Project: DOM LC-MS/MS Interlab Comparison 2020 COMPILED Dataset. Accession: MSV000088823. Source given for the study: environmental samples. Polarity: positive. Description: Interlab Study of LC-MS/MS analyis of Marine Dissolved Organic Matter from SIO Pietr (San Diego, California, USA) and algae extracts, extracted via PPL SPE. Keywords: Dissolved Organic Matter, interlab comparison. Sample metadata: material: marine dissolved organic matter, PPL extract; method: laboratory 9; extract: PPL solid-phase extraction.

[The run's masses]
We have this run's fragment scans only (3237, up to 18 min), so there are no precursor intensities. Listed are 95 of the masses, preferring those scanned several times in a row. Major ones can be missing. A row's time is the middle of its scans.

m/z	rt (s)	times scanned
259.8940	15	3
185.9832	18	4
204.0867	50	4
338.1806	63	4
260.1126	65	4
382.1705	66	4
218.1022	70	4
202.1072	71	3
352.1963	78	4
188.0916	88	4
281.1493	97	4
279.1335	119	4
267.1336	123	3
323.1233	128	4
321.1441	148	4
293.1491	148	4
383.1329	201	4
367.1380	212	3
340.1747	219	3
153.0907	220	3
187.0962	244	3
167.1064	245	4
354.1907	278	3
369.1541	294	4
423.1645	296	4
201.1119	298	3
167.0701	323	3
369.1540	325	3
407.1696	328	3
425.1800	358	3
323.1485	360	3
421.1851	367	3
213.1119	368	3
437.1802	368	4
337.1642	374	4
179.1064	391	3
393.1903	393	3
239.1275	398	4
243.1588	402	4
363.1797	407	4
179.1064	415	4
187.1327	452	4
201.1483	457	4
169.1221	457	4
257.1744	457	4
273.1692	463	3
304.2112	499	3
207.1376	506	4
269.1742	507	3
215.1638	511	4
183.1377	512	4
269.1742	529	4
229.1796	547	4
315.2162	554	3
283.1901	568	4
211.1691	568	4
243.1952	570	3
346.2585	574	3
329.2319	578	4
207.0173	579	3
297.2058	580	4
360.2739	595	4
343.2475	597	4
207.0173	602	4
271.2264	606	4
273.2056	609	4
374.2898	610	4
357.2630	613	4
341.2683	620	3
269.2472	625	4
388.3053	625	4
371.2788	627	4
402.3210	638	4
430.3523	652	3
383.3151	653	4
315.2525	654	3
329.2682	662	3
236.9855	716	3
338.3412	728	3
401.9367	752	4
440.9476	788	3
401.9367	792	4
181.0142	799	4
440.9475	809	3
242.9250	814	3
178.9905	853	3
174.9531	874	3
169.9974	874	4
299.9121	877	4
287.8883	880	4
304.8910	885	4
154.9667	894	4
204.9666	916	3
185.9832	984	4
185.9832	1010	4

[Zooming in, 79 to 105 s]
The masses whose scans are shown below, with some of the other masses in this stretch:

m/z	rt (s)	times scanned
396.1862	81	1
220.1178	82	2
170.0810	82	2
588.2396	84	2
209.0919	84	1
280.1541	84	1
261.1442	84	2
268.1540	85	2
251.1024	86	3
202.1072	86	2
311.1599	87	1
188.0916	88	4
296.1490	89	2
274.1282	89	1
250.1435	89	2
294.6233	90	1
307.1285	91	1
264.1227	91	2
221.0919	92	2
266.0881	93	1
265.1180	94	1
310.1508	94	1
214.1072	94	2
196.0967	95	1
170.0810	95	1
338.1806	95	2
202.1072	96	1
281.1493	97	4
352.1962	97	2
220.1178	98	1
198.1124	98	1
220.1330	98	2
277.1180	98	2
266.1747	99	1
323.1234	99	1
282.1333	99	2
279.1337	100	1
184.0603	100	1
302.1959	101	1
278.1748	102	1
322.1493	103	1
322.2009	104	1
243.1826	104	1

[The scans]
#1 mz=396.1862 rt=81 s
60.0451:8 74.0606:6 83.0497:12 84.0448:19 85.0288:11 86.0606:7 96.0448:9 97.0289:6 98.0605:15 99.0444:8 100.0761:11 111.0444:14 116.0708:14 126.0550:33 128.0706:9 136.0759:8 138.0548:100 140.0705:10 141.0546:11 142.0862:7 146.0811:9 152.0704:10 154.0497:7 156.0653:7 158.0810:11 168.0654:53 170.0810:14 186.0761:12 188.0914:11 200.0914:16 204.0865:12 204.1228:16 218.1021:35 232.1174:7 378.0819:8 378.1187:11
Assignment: C16H30NO10+; most likely C16H29NO10 as [M+H]+. No structure assigned. Estimated probability 0.94.
Fragment ions: 232.1174 = C10H18NO5+; 218.1021 = C9H16NO5+; 204.1228 = C9H18NO4+; 204.0865 = C8H14NO5+; 200.0914 = C9H14NO4+; 188.0914 = C8H14NO4+; 186.0761 = C8H12NO4+; 170.0810 = C8H12NO3+; 168.0654 = C8H10NO3+; 158.0810 = C7H12NO3+; 156.0653 = C7H10NO3+; 154.0497 = C7H8NO3+; 152.0704 = C8H10NO2+; 146.0811 = C6H12NO3+; 142.0862 = C7H12NO2+; 141.0546 = C7H9O3+; 140.0705 = C7H10NO2+; 138.0548 = C7H8NO2+; 136.0759 = C8H10NO+; 128.0706 = C6H10NO2+; 126.0550 = C6H8NO2+; 116.0708 = C5H10NO2+; 111.0444 = C6H7O2+; 100.0761 = C5H10NO+; 99.0444 = C5H7O2+; 98.0605 = C5H8NO+; 97.0289 = C5H5O2+; 96.0448 = C5H6NO+; 86.0606 = C4H8NO+; 85.0288 = C4H5O2+; 84.0448 = C4H6NO+; 83.0497 = C5H7O+; 74.0606 = C3H8NO+; 60.0451 = C2H6NO+

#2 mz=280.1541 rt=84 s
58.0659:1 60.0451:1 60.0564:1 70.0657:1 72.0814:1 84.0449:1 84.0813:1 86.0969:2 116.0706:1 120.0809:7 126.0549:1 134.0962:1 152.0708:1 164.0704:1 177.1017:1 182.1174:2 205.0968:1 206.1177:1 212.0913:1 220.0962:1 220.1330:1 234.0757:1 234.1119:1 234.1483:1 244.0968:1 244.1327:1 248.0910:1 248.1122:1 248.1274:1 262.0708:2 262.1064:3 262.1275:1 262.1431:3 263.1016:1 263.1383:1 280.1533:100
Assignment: Composition C15H22NO4+; not identified further. Estimated probability 1.00.
Fragment ions: 280.1533 = C15H22NO4+ precursor; 244.1327 = C15H18NO2+ (2 H2O lost); 234.1483 = C14H20NO2+ (CH2O2 lost); 220.1330 = C13H18NO2+ (C2H4O2 lost); 220.0962 = C12H14NO3+ (C3H8O lost); 212.0913 = C10H14NO4+ (C5H8 lost); 206.1177 = C12H16NO2+ (C3H6O2 lost); 182.1174 = C10H16NO2+ (C5H6O2 lost); 164.0704 = C9H10NO2+; 152.0708 = C8H10NO2+; 134.0962 = C9H12N+; 126.0549 = C6H8NO2+; 120.0809 = C8H10N+; 116.0706 = C5H10NO2+; 86.0969 = C5H12N+; 84.0813 = C5H10N+; 84.0449 = C4H6NO+; 72.0814 = C4H10N+; 70.0657 = C4H8N+; 60.0451 = C2H6NO+; 58.0659 = C3H8N+

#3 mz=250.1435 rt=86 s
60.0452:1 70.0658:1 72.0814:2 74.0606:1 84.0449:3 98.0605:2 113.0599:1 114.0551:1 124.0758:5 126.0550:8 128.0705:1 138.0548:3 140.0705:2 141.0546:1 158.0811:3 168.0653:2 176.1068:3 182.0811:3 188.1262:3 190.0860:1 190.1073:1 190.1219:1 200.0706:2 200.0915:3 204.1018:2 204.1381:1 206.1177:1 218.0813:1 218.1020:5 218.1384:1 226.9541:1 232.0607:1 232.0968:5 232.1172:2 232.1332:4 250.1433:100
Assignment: Composition C14H20NO3+; not identified further. Estimated probability 0.97.
Fragment ions: 250.1433 = C14H20NO3+ precursor; 232.1332 = C14H18NO2+ (H2O lost); 206.1177 = C12H16NO2+ (C2H4O lost); 204.1381 = C13H18NO+ (CH2O2 lost); 204.1018 = C12H14NO2+ (C2H6O lost); 190.0860 = C11H12NO2+ (C3H8O lost); 182.0811 = C9H12NO3+ (C5H8 lost); 176.1068 = C11H14NO+ (C3H6O2 lost); 168.0653 = C8H10NO3+ (C6H10 lost); 158.0811 = C7H12NO3+ (C7H8 lost); 141.0546 = C7H9O3+; 140.0705 = C7H10NO2+; 138.0548 = C7H8NO2+; 128.0705 = C6H10NO2+; 126.0550 = C6H8NO2+; 124.0758 = C7H10NO+; 114.0551 = C5H8NO2+; 113.0599 = C6H9O2+; 98.0605 = C5H8NO+; 84.0449 = C4H6NO+; 74.0606 = C3H8NO+; 72.0814 = C4H10N+; 70.0658 = C4H8N+; 60.0452 = C2H6NO+

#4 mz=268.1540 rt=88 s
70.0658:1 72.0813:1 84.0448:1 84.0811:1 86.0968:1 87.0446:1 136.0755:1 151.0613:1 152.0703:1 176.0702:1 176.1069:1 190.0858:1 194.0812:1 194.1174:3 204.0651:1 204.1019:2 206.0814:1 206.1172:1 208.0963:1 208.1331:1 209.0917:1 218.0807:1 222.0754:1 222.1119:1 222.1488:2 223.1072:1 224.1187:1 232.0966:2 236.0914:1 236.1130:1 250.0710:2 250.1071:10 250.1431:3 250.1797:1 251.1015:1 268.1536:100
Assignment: Composition C14H22NO4+; not identified further.

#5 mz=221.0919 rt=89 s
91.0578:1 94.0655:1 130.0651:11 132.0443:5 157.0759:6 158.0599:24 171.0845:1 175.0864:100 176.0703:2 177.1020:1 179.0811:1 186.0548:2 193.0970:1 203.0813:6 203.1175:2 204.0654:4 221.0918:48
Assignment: C11H13N2O3+; most likely C11H12N2O3 as [M+H]+. No structure assigned. Estimated probability 0.97.
Fragment ions: 221.0918 = C11H13N2O3+ precursor; 204.0654 = C11H10NO3+ (NH3 lost); 203.0813 = C11H11N2O2+ (H2O lost); 175.0864 = C10H11N2O+ (CH2O2 lost); 158.0599 = C10H8NO+ (CH5NO2 lost); 157.0759 = C10H9N2+ (CH2O2 + H2O lost); 132.0443 = C8H6NO+ (C3H7NO2 lost); 130.0651 = C9H8N+ (C2H5NO3 lost)
Chance of each structure for C11H12N2O3 [M+H]+: Oxindolylalanine, NC(CC1C(=O)Nc2ccccc21)C(=O)O, p=52%; O=C(O)C1CC2c3ccccc3NOC2N1, p=4%; 2-(3-amino-2-oxo-3,4-dihydro-1H-quinolin-4-yl)acetic acid, NC1C(=O)Nc2ccccc2C1CC(=O)O, p=4%; O=C(O)C1CC2(O)c3ccccc3NC2N1, p=3%; not listed, p=37%

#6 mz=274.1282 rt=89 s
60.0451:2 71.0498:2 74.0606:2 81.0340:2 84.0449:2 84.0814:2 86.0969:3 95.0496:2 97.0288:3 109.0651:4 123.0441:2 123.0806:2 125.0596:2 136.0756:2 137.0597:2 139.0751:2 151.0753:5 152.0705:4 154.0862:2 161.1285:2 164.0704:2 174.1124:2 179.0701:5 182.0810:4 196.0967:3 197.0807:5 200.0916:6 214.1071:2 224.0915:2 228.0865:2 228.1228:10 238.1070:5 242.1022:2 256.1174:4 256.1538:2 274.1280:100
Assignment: Composition C12H20NO6+; not identified further. Estimated probability 1.00.
Fragment ions: 274.1280 = C12H20NO6+ precursor; 242.1022 = C11H16NO5+ (CH4O lost); 238.1070 = C12H16NO4+ (2 H2O lost); 228.1228 = C11H18NO4+ (CH2O2 lost); 228.0865 = C10H14NO5+ (C2H6O lost); 224.0915 = C11H14NO4+; 214.1071 = C10H16NO4+ (C2H4O2 lost); 200.0916 = C9H14NO4+ (C3H6O2 lost); 197.0807 = C10H13O4+ (C2H7NO2 lost); 196.0967 = C10H14NO3+ (C2H6O3 lost); 182.0810 = C9H12NO3+ (C3H8O3 lost); 179.0701 = C10H11O3+; 174.1124 = C8H16NO3+; 164.0704 = C9H10NO2+; 154.0862 = C8H12NO2+; 152.0705 = C8H10NO2+; 151.0753 = C9H11O2+; 139.0751 = C8H11O2+; 137.0597 = C8H9O2+; 136.0756 = C8H10NO+; 125.0596 = C7H9O2+; 123.0806 = C8H11O+; 123.0441 = C7H7O2+; 109.0651 = C7H9O+; 97.0288 = C5H5O2+; 95.0496 = C6H7O+; 86.0969 = C5H12N+; 84.0814 = C5H10N+; 84.0449 = C4H6NO+; 81.0340 = C5H5O+; 74.0606 = C3H8NO+; 71.0498 = C4H7O+; 60.0451 = C2H6NO+

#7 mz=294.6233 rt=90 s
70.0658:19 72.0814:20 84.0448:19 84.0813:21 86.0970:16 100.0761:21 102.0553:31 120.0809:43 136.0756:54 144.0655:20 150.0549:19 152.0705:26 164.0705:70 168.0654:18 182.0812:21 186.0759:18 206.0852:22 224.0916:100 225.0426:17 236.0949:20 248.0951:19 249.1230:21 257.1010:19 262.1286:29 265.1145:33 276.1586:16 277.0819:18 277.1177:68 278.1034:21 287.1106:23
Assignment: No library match. No confident formula. Small ions: 86.0970 C5H12N+, 84.0813 C5H10N+, 84.0448 C4H6NO+. Commonly read as 86.0970 (leucine or isoleucine immonium), 84.0813 (lysine or pipecolate immonium), 84.0448 (glutamate or glutamine fragment), though other structures fit.

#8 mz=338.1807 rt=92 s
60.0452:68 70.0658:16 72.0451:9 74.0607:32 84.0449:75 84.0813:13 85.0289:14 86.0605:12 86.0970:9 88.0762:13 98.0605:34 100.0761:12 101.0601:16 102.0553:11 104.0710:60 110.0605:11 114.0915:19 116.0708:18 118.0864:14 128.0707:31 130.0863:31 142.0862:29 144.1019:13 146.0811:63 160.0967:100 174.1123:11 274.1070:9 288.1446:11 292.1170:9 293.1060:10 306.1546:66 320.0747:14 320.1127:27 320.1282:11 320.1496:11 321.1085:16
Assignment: C14H28NO8+; most likely C14H27NO8 as [M+H]+. No structure assigned. Estimated probability 0.96.
Fragment ions: 306.1546 = C13H24NO7+ (CH4O lost); 288.1446 = C13H22NO6+; 174.1123 = C8H16NO3+; 160.0967 = C7H14NO3+; 146.0811 = C6H12NO3+; 144.1019 = C7H14NO2+; 142.0862 = C7H12NO2+; 130.0863 = C6H12NO2+; 128.0707 = C6H10NO2+; 118.0864 = C5H12NO2+; 116.0708 = C5H10NO2+; 114.0915 = C6H12NO+; 110.0605 = C6H8NO+; 104.0710 = C4H10NO2+; 102.0553 = C4H8NO2+; 101.0601 = C5H9O2+; 100.0761 = C5H10NO+; 98.0605 = C5H8NO+; 88.0762 = C4H10NO+; 86.0970 = C5H12N+; 86.0605 = C4H8NO+; 85.0289 = C4H5O2+; 84.0813 = C5H10N+; 84.0449 = C4H6NO+; 74.0607 = C3H8NO+; 72.0451 = C3H6NO+; 70.0658 = C4H8N+; 60.0452 = C2H6NO+

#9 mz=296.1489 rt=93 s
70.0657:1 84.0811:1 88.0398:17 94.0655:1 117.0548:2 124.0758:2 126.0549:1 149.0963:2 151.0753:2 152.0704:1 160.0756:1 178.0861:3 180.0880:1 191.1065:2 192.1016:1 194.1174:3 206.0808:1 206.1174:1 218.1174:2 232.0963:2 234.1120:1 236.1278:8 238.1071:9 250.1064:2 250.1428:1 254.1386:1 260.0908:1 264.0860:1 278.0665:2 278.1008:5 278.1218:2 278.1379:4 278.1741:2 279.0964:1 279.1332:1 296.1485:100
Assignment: Composition C15H22NO5+; not identified further. Estimated probability 0.99.
Fragment ions: 296.1485 = C15H22NO5+ precursor; 254.1386 = C13H20NO4+ (C2H2O lost); 238.1071 = C12H16NO4+ (C3H6O lost); 236.1278 = C13H18NO3+ (C2H4O2 lost); 234.1120 = C13H16NO3+ (C2H6O2 lost); 232.0963 = C13H14NO3+; 218.1174 = C13H16NO2+ (C2H6O3 lost); 206.1174 = C12H16NO2+ (C3H6O3 lost); 206.0808 = C11H12NO3+ (C4H10O2 lost); 194.1174 = C11H16NO2+; 192.1016 = C11H14NO2+; 191.1065 = C12H15O2+; 178.0861 = C10H12NO2+; 160.0756 = C10H10NO+; 152.0704 = C8H10NO2+; 151.0753 = C9H11O2+; 149.0963 = C10H13O+; 126.0549 = C6H8NO2+; 124.0758 = C7H10NO+; 117.0548 = C5H9O3+; 94.0655 = C6H8N+; 88.0398 = C3H6NO2+; 84.0811 = C5H10N+; 70.0657 = C4H8N+

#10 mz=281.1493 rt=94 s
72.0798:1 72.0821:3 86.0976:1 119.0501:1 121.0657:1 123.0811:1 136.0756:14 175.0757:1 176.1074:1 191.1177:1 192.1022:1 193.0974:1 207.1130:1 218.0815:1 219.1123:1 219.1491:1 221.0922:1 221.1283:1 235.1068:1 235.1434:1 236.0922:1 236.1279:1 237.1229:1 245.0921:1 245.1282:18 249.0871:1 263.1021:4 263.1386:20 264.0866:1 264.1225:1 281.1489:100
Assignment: Composition C14H21N2O4+; not identified further. Estimated probability 0.95.
Fragment ions: 281.1489 = C14H21N2O4+ precursor; 264.1225 = C14H18NO4+ (NH3 lost); 263.1386 = C14H19N2O3+ (H2O lost); 245.1282 = C14H17N2O2+ (2 H2O lost); 237.1229 = C12H17N2O3+ (C2H4O lost); 221.1283 = C12H17N2O2+ (C2H4O2 lost); 221.0922 = C11H13N2O3+ (C3H8O lost); 219.1123 = C12H15N2O2+ (C2H6O2 lost); 136.0756 = C8H10NO+

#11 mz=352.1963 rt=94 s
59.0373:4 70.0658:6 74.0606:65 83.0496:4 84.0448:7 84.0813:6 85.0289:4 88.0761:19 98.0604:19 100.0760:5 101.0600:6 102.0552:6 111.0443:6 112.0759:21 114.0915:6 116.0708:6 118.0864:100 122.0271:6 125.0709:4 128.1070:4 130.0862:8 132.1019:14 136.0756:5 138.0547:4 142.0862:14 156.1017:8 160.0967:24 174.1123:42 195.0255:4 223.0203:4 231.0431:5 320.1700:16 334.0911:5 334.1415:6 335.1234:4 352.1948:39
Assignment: C15H30NO8+; most likely C15H29NO8 as [M+H]+. No structure assigned. Estimated probability 0.96.
Fragment ions: 352.1948 = C15H30NO8+ precursor; 320.1700 = C14H26NO7+ (CH4O lost); 174.1123 = C8H16NO3+; 160.0967 = C7H14NO3+; 156.1017 = C8H14NO2+; 142.0862 = C7H12NO2+; 138.0547 = C7H8NO2+; 136.0756 = C8H10NO+; 132.1019 = C6H14NO2+; 130.0862 = C6H12NO2+; 128.1070 = C7H14NO+; 118.0864 = C5H12NO2+; 116.0708 = C5H10NO2+; 114.0915 = C6H12NO+; 112.0759 = C6H10NO+; 111.0443 = C6H7O2+; 102.0552 = C4H8NO2+; 101.0600 = C5H9O2+; 100.0760 = C5H10NO+; 98.0604 = C5H8NO+; 88.0761 = C4H10NO+; 85.0289 = C4H5O2+; 84.0813 = C5H10N+; 84.0448 = C4H6NO+; 74.0606 = C3H8NO+; 70.0658 = C4H8N+

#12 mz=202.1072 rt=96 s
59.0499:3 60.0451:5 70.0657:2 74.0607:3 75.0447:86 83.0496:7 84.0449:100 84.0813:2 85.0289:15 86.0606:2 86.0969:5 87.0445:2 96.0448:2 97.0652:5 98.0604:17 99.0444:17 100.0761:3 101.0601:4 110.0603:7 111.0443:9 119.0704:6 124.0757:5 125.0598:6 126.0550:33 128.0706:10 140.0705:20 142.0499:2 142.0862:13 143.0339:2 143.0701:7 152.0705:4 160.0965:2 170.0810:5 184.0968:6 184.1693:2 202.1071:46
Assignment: Composition C9H16NO4+; not identified further. Estimated probability 1.00.
Fragment ions: 202.1071 = C9H16NO4+ precursor; 184.0968 = C9H14NO3+ (H2O lost); 170.0810 = C8H12NO3+ (CH4O lost); 143.0701 = C7H11O3+ (C2H5NO lost); 142.0862 = C7H12NO2+ (C2H4O2 lost); 140.0705 = C7H10NO2+ (C2H6O2 lost); 128.0706 = C6H10NO2+ (C3H6O2 lost); 126.0550 = C6H8NO2+ (C3H8O2 lost); 125.0598 = C7H9O2+ (C2H7NO2 lost); 124.0757 = C7H10NO+ (C2H6O3 lost); 119.0704 = C5H11O3+ (C4H5NO lost); 111.0443 = C6H7O2+ (C3H9NO2 lost); 110.0603 = C6H8NO+ (C3H8O3 lost); 99.0444 = C5H7O2+; 98.0604 = C5H8NO+; 97.0652 = C6H9O+; 86.0969 = C5H12N+; 85.0289 = C4H5O2+; 84.0449 = C4H6NO+; 83.0496 = C5H7O+; 75.0447 = C3H7O2+; 60.0451 = C2H6NO+

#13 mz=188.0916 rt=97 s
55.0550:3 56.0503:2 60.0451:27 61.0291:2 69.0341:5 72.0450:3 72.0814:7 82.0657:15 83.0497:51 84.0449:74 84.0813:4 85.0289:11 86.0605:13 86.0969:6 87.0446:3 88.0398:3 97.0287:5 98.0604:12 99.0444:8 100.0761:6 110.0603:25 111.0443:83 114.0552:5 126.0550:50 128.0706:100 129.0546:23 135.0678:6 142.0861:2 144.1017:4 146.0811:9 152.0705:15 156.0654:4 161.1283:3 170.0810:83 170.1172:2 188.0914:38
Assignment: Composition C8H14NO4+; not identified further. Estimated probability 1.00. Class: Organooxygen compounds. May be an in-source fragment.
Fragment ions: 188.0914 = C8H14NO4+ precursor; 170.0810 = C8H12NO3+ (H2O lost); 156.0654 = C7H10NO3+ (CH4O lost); 152.0705 = C8H10NO2+ (2 H2O lost); 146.0811 = C6H12NO3+ (C2H2O lost); 129.0546 = C6H9O3+ (C2H5NO lost); 128.0706 = C6H10NO2+ (C2H4O2 lost); 126.0550 = C6H8NO2+ (C2H6O2 lost); 114.0552 = C5H8NO2+ (C3H6O2 lost); 111.0443 = C6H7O2+ (C2H7NO2 lost); 110.0603 = C6H8NO+ (C2H6O3 lost); 100.0761 = C5H10NO+ (C3H4O3 lost); 99.0444 = C5H7O2+ (C3H7NO2 lost); 98.0604 = C5H8NO+ (C3H6O3 lost); 97.0287 = C5H5O2+ (C3H9NO2 lost); 86.0969 = C5H12N+; 86.0605 = C4H8NO+; 85.0289 = C4H5O2+; 84.0813 = C5H10N+; 84.0449 = C4H6NO+; 83.0497 = C5H7O+; 82.0657 = C5H8N+; 72.0814 = C4H10N+; 69.0341 = C4H5O+; 60.0451 = C2H6NO+

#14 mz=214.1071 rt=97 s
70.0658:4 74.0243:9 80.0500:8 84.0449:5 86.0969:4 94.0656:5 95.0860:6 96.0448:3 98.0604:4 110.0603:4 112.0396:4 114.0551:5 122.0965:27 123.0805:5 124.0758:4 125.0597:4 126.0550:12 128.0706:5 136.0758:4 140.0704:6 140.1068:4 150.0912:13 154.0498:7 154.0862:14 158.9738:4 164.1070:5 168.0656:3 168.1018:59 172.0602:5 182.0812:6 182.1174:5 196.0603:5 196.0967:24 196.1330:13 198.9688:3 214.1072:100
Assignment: C10H16NO4+; most likely C10H15NO4 as [M+H]+. No structure assigned. Estimated probability 0.98.
Fragment ions: 214.1072 = C10H16NO4+ precursor; 196.0967 = C10H14NO3+ (H2O lost); 182.0812 = C9H12NO3+ (CH4O lost); 172.0602 = C7H10NO4+ (C3H6 lost); 168.1018 = C9H14NO2+ (CH2O2 lost); 168.0656 = C8H10NO3+ (C2H6O lost); 154.0862 = C8H12NO2+ (C2H4O2 lost); 154.0498 = C7H8NO3+ (C3H8O lost); 150.0912 = C9H12NO+ (CH2O2 + H2O lost); 140.1068 = C8H14NO+ (C2H2O3 lost); 140.0704 = C7H10NO2+ (C3H6O2 lost); 136.0758 = C8H10NO+ (C2H6O3 lost); 128.0706 = C6H10NO2+ (C4H6O2 lost); 126.0550 = C6H8NO2+ (C4H8O2 lost); 125.0597 = C7H9O2+ (C3H7NO2 lost); 124.0758 = C7H10NO+ (C3H6O3 lost); 123.0805 = C8H11O+ (C2H5NO3 lost); 122.0965 = C8H12N+ (C2H4O4 lost); 114.0551 = C5H8NO2+; 112.0396 = C5H6NO2+; 110.0603 = C6H8NO+; 98.0604 = C5H8NO+; 96.0448 = C5H6NO+; 95.0860 = C7H11+; 94.0656 = C6H8N+; 86.0969 = C5H12N+; 84.0449 = C4H6NO+; 80.0500 = C5H6N+; 74.0243 = C2H4NO2+; 70.0658 = C4H8N+

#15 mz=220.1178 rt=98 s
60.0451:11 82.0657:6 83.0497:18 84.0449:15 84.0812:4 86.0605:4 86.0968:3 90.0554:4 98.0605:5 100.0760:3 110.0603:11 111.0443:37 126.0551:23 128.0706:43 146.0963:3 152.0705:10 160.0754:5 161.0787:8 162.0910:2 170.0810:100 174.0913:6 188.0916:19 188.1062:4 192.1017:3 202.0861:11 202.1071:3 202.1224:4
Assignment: C9H18NO5+; most likely C9H17NO5 as [M+H]+. No structure assigned. Estimated probability 0.96.
Fragment ions: 188.0916 = C8H14NO4+ (CH4O lost); 170.0810 = C8H12NO3+; 152.0705 = C8H10NO2+; 128.0706 = C6H10NO2+ (C3H8O3 lost); 126.0551 = C6H8NO2+; 111.0443 = C6H7O2+; 110.0603 = C6H8NO+; 98.0605 = C5H8NO+; 84.0812 = C5H10N+; 84.0449 = C4H6NO+; 83.0497 = C5H7O+; 82.0657 = C5H8N+; 60.0451 = C2H6NO+

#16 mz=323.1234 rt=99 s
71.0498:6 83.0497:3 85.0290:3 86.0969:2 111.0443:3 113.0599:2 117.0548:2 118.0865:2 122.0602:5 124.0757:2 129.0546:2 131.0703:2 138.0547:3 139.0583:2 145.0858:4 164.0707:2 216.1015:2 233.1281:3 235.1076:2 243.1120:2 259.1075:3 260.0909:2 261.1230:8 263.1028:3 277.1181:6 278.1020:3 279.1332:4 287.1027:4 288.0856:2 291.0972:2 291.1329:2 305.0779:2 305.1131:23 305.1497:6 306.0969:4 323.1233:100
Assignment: Composition C15H19N2O6+; not identified further. Estimated probability 0.99.
Fragment ions: 323.1233 = C15H19N2O6+ precursor; 306.0969 = C15H16NO6+ (NH3 lost); 305.1131 = C15H17N2O5+ (H2O lost); 291.0972 = C14H15N2O5+ (CH4O lost); 287.1027 = C15H15N2O4+ (2 H2O lost); 278.1020 = C14H16NO5+ (CH3NO lost); 277.1181 = C14H17N2O4+ (CH2O2 lost); 263.1028 = C13H15N2O4+ (C2H4O2 lost); 261.1230 = C14H17N2O3+ (CH2O3 lost); 259.1075 = C14H15N2O3+ (CH2O2 + H2O lost); 235.1076 = C12H15N2O3+ (C3H4O3 lost); 233.1281 = C13H17N2O2+ (C2H2O4 lost); 216.1015 = C13H14NO2+; 164.0707 = C9H10NO2+; 145.0858 = C7H13O3+; 138.0547 = C7H8NO2+; 131.0703 = C6H11O3+; 129.0546 = C6H9O3+; 124.0757 = C7H10NO+; 122.0602 = C7H8NO+; 118.0865 = C5H12NO2+; 117.0548 = C5H9O3+; 113.0599 = C6H9O2+; 111.0443 = C6H7O2+; 86.0969 = C5H12N+; 85.0290 = C4H5O2+; 83.0497 = C5H7O+; 71.0498 = C4H7O+

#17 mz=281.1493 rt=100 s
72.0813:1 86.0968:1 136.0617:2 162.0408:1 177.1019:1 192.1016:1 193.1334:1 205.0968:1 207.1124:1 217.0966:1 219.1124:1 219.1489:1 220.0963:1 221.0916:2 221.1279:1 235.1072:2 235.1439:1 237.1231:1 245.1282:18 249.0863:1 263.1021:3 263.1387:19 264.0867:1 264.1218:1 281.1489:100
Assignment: Composition C14H21N2O4+; not identified further. Estimated probability 0.99.
Fragment ions: 281.1489 = C14H21N2O4+ precursor; 263.1387 = C14H19N2O3+ (H2O lost); 245.1282 = C14H17N2O2+ (2 H2O lost); 237.1231 = C12H17N2O3+ (C2H4O lost); 235.1072 = C12H15N2O3+ (C2H6O lost); 221.1279 = C12H17N2O2+ (C2H4O2 lost); 221.0916 = C11H13N2O3+ (C3H8O lost); 219.1489 = C13H19N2O+ (CH2O3 lost); 207.1124 = C11H15N2O2+ (C3H6O2 lost); 205.0968 = C11H13N2O2+ (C3H8O2 lost)
Chance of each structure for C14H20N2O4 [M+H]+: NCCCC(NC(Cc1ccccc1)C(=O)O)C(=O)O, p=16%; 2,5-bis(propylamino)terephthalic acid, CCCNc1cc(C(=O)O)c(NCCC)cc1C(=O)O, p=9%; not listed, p=75%

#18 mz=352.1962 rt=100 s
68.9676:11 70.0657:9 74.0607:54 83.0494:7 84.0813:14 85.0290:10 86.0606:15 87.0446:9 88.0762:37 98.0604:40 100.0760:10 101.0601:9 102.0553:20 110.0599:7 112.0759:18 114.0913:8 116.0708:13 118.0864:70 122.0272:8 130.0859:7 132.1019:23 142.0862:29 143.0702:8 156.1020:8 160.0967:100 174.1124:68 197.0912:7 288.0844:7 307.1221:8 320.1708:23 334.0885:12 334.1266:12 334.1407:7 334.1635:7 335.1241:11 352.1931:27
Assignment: C15H30NO8+; most likely C15H29NO8 as [M+H]+. No structure assigned. Estimated probability 0.95.
Fragment ions: 352.1931 = C15H30NO8+ precursor; 320.1708 = C14H26NO7+ (CH4O lost); 174.1124 = C8H16NO3+; 160.0967 = C7H14NO3+; 156.1020 = C8H14NO2+; 143.0702 = C7H11O3+; 142.0862 = C7H12NO2+; 132.1019 = C6H14NO2+; 130.0859 = C6H12NO2+; 118.0864 = C5H12NO2+; 116.0708 = C5H10NO2+; 114.0913 = C6H12NO+; 112.0759 = C6H10NO+; 110.0599 = C6H8NO+; 102.0553 = C4H8NO2+; 101.0601 = C5H9O2+; 100.0760 = C5H10NO+; 98.0604 = C5H8NO+; 88.0762 = C4H10NO+; 87.0446 = C4H7O2+; 86.0606 = C4H8NO+; 85.0290 = C4H5O2+; 84.0813 = C5H10N+; 83.0494 = C5H7O+; 74.0607 = C3H8NO+; 70.0657 = C4H8N+

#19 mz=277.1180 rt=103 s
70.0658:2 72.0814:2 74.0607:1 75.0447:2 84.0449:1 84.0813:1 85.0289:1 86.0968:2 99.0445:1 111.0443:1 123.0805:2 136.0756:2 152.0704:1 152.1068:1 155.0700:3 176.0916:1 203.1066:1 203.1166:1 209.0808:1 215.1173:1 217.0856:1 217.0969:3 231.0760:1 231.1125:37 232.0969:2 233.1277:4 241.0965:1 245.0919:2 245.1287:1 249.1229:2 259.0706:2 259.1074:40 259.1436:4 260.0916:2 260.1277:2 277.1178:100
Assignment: Composition C14H17N2O4+; not identified further. Estimated probability 1.00.
Fragment ions: 277.1178 = C14H17N2O4+ precursor; 260.0916 = C14H14NO4+ (NH3 lost); 259.1074 = C14H15N2O3+ (H2O lost); 249.1229 = C13H17N2O3+ (CO lost); 245.0919 = C13H13N2O3+ (CH4O lost); 232.0969 = C13H14NO3+ (CH3NO lost); 231.1125 = C13H15N2O2+ (CH2O2 lost); 217.0969 = C12H13N2O2+ (C2H4O2 lost); 155.0700 = C8H11O3+; 136.0756 = C8H10NO+; 123.0805 = C8H11O+; 86.0968 = C5H12N+; 75.0447 = C3H7O2+; 70.0658 = C4H8N+

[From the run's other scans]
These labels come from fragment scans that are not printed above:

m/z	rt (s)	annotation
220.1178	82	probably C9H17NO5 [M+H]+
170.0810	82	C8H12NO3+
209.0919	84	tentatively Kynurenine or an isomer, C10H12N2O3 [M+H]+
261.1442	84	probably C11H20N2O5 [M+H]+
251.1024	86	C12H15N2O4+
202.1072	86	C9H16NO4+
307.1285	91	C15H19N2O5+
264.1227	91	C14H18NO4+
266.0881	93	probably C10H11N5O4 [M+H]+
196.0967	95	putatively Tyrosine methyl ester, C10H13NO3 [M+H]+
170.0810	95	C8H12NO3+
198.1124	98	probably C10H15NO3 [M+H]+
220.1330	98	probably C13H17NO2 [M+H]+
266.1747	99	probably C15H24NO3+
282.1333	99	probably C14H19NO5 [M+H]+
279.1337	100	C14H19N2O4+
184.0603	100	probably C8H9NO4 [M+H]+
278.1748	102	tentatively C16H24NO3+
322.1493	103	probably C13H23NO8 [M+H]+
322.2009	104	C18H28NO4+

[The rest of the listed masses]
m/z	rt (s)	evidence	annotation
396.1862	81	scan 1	probably C16H29NO10 [M+H]+
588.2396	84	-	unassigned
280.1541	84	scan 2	C15H22NO4+
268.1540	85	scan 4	probably C14H22NO4+
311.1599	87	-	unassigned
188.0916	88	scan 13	C8H14NO4+
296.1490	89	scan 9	C15H22NO5+
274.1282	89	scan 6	C12H20NO6+
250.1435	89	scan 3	C14H20NO3+
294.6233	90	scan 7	unassigned
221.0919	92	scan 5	probably C11H12N2O3 [M+H]+
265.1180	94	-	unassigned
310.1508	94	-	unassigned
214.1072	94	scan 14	probably C10H15NO4 [M+H]+
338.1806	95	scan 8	probably C14H27NO8 [M+H]+
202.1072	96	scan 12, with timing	probably [M+H-H2O]+ of the molecule that gives 220.1178 (C9H17NO5)
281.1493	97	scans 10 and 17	C14H21N2O4+
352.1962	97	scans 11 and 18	probably C15H29NO8 [M+H]+
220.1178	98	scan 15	probably C9H17NO5 [M+H]+
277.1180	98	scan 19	C14H17N2O4+
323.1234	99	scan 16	C15H19N2O6+
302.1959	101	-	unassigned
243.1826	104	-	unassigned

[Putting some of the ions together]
- At 98 s, 2 masses probably come from one molecule, C9H17NO5: 220.1178 [M+H]+ and 202.1072 [M+H-H2O]+.